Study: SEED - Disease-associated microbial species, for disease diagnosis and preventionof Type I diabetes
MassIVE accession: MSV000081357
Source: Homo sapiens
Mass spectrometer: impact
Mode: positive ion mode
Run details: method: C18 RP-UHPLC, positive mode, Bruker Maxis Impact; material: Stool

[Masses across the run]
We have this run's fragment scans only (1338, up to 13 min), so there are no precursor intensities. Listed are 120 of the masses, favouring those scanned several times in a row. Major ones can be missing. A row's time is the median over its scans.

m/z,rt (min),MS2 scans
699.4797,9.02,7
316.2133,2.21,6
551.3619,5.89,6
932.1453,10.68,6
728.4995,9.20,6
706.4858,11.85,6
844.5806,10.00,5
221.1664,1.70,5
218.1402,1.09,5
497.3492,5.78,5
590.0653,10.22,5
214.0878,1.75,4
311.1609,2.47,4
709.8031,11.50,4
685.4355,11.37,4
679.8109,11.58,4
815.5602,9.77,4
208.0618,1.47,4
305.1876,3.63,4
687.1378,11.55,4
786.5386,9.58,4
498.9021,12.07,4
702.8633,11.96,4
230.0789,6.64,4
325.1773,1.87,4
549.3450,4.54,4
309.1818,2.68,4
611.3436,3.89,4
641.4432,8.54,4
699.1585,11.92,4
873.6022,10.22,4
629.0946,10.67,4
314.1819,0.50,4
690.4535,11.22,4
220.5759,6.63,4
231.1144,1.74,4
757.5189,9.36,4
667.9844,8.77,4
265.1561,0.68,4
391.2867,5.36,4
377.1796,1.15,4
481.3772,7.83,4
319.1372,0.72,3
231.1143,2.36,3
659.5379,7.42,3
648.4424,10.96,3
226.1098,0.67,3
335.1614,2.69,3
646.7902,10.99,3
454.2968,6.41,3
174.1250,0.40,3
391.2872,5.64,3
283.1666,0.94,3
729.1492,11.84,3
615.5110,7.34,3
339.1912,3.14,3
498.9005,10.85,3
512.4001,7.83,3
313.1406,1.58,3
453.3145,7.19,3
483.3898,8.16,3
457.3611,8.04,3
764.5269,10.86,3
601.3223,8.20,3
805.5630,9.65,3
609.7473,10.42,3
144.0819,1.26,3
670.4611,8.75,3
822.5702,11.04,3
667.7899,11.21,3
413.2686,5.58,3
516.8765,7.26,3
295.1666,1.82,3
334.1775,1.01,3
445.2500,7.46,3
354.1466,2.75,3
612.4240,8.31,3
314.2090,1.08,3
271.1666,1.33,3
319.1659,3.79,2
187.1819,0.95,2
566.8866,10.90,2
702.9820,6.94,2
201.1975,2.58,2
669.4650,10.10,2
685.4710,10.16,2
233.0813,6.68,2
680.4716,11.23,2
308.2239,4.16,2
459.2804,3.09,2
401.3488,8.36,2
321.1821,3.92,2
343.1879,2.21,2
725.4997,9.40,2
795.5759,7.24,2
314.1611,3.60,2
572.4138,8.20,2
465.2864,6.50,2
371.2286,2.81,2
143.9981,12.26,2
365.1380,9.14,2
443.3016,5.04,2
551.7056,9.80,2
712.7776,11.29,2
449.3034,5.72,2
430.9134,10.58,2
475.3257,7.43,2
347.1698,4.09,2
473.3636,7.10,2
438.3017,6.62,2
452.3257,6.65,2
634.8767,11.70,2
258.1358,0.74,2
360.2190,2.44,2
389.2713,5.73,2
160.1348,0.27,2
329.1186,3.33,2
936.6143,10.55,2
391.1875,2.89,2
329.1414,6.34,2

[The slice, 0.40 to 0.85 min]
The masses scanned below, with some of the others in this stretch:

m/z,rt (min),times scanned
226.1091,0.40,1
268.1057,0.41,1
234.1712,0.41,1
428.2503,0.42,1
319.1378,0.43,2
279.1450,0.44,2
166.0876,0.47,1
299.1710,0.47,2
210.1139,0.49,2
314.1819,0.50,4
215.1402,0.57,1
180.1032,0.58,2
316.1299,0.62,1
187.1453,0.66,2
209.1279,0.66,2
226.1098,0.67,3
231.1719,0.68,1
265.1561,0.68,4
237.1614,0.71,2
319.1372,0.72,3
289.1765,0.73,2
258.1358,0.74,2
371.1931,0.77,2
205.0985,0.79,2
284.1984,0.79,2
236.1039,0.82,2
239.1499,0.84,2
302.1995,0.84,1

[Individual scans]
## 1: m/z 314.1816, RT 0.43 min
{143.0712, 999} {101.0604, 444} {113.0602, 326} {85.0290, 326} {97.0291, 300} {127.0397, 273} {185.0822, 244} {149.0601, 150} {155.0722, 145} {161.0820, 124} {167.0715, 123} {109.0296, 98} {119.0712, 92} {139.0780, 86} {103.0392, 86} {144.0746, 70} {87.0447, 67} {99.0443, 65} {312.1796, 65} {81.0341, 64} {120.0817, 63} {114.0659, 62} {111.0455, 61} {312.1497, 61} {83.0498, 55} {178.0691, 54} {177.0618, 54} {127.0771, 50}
Ion C12H28NO8+, likely [M+NH4]+ of C12H24O8; structure open.

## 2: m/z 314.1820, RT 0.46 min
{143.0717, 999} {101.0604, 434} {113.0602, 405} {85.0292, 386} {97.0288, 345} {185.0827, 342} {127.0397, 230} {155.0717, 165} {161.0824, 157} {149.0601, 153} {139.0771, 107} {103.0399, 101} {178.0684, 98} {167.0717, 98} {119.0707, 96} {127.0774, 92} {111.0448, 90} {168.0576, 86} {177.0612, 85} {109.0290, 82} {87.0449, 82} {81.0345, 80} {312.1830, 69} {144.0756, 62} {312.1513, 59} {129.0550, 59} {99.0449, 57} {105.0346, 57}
Ion C12H28NO8+, likely [M+NH4]+ of C12H24O8; structure open.

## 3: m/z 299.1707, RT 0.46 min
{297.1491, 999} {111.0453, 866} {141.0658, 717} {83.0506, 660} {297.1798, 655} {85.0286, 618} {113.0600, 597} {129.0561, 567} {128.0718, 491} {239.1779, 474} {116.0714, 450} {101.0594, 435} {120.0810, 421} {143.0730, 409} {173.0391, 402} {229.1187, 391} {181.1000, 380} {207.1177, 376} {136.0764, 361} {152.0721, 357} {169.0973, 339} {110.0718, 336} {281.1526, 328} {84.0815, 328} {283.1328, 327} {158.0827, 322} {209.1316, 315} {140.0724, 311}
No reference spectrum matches. Formula: undetermined. Small ions: 116.0714 C5H10NO2+, 85.0286 C4H5O2+, 84.0815 C5H10N+, 83.0506 C5H7O+.

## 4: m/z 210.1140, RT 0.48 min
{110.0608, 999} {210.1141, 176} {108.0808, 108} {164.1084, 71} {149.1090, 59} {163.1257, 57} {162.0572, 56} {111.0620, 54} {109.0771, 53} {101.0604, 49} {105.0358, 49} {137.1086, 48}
Ion C11H16NO3+, likely [M+H]+ of C11H15NO3; structure open.

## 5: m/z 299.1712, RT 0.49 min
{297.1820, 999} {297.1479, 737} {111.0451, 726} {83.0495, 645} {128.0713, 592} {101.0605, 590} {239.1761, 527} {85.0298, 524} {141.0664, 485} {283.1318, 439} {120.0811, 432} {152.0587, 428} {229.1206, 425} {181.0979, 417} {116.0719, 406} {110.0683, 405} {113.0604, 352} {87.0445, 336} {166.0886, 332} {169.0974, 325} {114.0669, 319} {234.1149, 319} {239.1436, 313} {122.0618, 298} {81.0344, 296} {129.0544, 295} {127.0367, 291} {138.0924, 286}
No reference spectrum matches. Formula: undetermined. Small ions: 122.0618 C7H8NO+, 116.0719 C5H10NO2+, 87.0445 C4H7O2+, 85.0298 C4H5O2+.

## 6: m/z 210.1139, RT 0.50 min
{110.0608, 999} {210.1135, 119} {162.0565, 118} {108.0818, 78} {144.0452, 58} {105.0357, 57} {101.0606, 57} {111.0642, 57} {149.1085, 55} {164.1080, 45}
Ion C11H16NO3+, likely [M+H]+ of C11H15NO3; structure open.

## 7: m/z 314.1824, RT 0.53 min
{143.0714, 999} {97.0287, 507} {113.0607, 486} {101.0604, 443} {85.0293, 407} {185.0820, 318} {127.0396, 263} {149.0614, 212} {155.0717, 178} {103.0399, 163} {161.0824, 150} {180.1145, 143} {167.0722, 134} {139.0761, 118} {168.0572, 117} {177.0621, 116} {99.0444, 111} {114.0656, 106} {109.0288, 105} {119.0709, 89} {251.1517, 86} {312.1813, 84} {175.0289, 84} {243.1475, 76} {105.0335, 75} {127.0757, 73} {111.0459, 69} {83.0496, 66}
Ion C12H28NO8+, likely [M+NH4]+ of C12H24O8; structure open.

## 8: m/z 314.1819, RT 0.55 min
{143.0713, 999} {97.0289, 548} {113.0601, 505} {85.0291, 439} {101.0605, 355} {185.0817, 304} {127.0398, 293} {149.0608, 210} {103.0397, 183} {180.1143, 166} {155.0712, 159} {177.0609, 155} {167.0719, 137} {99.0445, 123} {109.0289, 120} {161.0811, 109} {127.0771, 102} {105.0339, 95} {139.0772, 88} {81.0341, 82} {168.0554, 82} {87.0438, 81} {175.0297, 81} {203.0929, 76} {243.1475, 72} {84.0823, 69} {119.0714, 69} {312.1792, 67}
Ion C12H28NO8+, likely [M+NH4]+ of C12H24O8; structure open.

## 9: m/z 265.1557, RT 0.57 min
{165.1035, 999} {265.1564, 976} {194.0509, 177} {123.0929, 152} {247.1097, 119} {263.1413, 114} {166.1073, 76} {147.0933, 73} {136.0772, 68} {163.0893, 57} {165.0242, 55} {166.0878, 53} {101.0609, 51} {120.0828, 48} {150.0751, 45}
Ion formula probably C14H21N2O3+. The call may need more than this one scan.

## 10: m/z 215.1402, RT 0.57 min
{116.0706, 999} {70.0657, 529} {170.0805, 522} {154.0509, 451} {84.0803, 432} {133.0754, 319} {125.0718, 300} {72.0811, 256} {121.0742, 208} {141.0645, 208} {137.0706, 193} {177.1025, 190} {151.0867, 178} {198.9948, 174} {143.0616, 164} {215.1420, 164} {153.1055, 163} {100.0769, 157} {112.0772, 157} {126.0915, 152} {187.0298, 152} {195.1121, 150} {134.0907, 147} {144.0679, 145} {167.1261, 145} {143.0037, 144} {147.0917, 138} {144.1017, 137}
Ion formula probably C10H19N2O3+. Likely class: Carboxylic acids and derivatives.

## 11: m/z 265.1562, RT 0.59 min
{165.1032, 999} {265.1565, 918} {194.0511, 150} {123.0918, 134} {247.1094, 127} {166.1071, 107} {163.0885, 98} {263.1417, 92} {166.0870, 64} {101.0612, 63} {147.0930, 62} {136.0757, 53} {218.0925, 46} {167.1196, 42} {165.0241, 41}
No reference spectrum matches. Candidate ion formulas, none certain: C14H21N2O3+, score 0.36. Small ions: 101.0612 C5H9O2+.

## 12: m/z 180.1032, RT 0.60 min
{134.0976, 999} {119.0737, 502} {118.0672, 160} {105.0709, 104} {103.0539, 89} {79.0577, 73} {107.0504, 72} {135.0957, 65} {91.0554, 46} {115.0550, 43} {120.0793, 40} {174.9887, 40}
Ion C10H14NO2+, likely [M+H]+ of C10H13NO2; structure open.
Chance of each structure for C10H13NO2 [M+H]+:
  46% N-Methylphenylalanine, CNC(Cc1ccccc1)C(=O)O
  54% not listed

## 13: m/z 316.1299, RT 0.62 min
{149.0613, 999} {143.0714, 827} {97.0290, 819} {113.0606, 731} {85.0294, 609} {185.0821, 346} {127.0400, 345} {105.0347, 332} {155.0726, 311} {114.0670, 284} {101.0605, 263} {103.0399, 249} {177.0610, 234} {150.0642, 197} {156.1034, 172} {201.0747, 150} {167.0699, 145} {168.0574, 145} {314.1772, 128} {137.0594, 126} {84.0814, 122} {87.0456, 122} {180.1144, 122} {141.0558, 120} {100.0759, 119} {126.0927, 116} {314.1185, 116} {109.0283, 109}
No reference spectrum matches. Candidate ion formulas, none certain: C16H18N3O4+, score 0.11. Small ions: 103.0399 C4H7O3+, 87.0456 C4H7O2+, 85.0294 C4H5O2+, 84.0814 C5H10N+.

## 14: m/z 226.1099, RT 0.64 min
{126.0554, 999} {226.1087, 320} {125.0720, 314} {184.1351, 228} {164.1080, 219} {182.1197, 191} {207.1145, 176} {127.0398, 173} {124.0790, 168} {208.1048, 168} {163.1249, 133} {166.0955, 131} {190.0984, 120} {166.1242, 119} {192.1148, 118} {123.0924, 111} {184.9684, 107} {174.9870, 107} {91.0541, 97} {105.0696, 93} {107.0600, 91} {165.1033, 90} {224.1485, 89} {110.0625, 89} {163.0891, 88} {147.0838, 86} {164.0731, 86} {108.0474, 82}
Ion formula probably C11H16NO4+. A better scan would help confirm this.

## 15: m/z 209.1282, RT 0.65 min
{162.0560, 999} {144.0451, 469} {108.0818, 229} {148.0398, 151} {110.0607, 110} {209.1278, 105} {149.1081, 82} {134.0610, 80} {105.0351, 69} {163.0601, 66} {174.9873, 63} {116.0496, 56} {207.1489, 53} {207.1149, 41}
Ion formula probably C11H17N2O2+. A better scan would help confirm this. Some main peaks are unassigned, so the spectrum may be mixed.

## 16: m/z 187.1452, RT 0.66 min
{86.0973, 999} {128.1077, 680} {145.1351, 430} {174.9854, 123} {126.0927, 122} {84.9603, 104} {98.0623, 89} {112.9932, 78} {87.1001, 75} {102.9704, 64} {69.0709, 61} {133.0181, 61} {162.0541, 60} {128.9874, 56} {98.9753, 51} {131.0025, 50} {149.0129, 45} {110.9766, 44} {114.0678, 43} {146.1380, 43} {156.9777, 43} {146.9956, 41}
Best structure, with high confidence: N-(5-acetamidopentyl)acetamide, CC(=O)NCCCCCNC(C)=O (C9H18N2O2, [M+H]+). A better scan would help confirm this.
Chance of each structure for C9H18N2O2 [M+H]+:
  93% N-(5-acetamidopentyl)acetamide, CC(=O)NCCCCCNC(C)=O
  7% not listed

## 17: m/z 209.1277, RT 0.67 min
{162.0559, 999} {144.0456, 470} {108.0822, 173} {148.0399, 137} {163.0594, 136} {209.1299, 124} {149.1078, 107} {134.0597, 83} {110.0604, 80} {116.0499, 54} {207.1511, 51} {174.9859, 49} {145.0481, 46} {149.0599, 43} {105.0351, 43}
Comes out with scan 16, and together they fit one molecule, C9H18N2O2, as [M+H]+ there and [M+Na]+ here. That would make the ion C9H18N2NaO2+.

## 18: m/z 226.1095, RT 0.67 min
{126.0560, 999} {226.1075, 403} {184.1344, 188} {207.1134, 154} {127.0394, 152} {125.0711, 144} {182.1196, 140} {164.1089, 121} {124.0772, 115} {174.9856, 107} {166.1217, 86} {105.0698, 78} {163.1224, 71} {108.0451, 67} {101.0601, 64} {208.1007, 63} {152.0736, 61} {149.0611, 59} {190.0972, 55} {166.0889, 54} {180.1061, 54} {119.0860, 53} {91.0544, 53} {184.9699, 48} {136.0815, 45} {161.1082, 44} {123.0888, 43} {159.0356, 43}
Ion C11H16NO4+, likely [M+H]+ of C11H15NO4; structure open.

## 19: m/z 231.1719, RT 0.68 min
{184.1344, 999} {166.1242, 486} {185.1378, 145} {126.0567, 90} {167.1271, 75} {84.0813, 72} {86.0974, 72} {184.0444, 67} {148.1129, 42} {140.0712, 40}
Ion C11H23N2O3+, likely [M+H]+ of C11H22N2O3; structure open. Likely class: Carboxylic acids and derivatives. A better scan would help confirm this.
Chance of each structure for C11H22N2O3 [M+H]+:
  10% 6-amino-2-(3-methylbutanoylamino)hexanoic acid, CC(C)CC(=O)NC(CCCCN)C(=O)O
  4% Lys-C5:0, CCCCC(=O)NC(CCCCN)C(=O)O (in silico)
  86% not listed

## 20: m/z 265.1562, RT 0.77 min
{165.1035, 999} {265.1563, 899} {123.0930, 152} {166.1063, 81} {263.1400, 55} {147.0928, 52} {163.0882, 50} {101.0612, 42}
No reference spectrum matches. Candidate ion formulas, none certain: C14H21N2O3+, score 0.54. Small ions: 147.0928 C9H11N2+, 123.0930 C7H11N2+.

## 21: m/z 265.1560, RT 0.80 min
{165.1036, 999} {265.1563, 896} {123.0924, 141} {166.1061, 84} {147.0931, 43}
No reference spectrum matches. Candidate ion formulas, none certain: C14H21N2O3+, score 0.80. If right, neutral C14H20N2O3, [M+H]+. Small ions: 123.0924 C7H11N2+.

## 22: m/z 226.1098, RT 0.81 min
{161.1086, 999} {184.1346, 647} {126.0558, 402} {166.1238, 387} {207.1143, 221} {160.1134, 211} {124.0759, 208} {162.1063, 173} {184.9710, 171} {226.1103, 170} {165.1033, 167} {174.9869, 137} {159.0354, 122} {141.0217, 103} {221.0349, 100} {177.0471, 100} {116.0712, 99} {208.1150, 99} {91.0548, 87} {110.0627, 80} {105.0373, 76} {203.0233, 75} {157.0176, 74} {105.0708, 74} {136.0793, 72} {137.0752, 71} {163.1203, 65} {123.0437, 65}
Ion formula probably C11H16NO4+. A better scan would help confirm this. Some main peaks are unassigned, so the spectrum may be mixed.

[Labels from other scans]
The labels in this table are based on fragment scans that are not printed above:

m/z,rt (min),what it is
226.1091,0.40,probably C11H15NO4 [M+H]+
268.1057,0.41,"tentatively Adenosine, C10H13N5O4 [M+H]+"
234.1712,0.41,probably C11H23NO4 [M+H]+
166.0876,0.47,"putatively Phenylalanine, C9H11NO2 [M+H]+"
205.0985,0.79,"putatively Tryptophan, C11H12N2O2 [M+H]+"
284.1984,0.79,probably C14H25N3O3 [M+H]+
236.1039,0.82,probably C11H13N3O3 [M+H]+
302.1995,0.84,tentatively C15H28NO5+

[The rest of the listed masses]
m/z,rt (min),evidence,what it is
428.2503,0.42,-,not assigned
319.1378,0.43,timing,probably [M+Na]+ of the molecule that gives 314.1819 (C12H24O8)
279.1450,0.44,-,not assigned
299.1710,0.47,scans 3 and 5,not assigned
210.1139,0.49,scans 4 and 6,probably C11H15NO3 [M+H]+
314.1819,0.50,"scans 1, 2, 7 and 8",probably C12H24O8 [M+NH4]+
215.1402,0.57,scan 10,tentatively C10H19N2O3+
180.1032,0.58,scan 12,probably C10H13NO2 [M+H]+
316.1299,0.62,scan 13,not assigned
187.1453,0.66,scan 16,"likely N-(5-acetamidopentyl)acetamide, C9H18N2O2 [M+H]+"
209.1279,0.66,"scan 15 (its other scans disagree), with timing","tentatively C11H17N2O2+ (the spectrum may be mixed), though it may just be [M+Na]+ of the molecule that gives 187.1453 (likely N-(5-acetamidopentyl)acetamide)"
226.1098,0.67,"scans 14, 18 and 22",probably C11H15NO4 [M+H]+
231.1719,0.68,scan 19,probably C11H22N2O3 [M+H]+
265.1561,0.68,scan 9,tentatively C14H21N2O3+
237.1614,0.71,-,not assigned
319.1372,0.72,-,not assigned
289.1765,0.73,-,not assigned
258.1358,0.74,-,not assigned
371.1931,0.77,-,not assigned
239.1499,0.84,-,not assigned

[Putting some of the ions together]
- At 0.50 min, 2 masses probably come from one molecule, C12H24O8: 314.1819 [M+NH4]+ and 319.1378 [M+Na]+.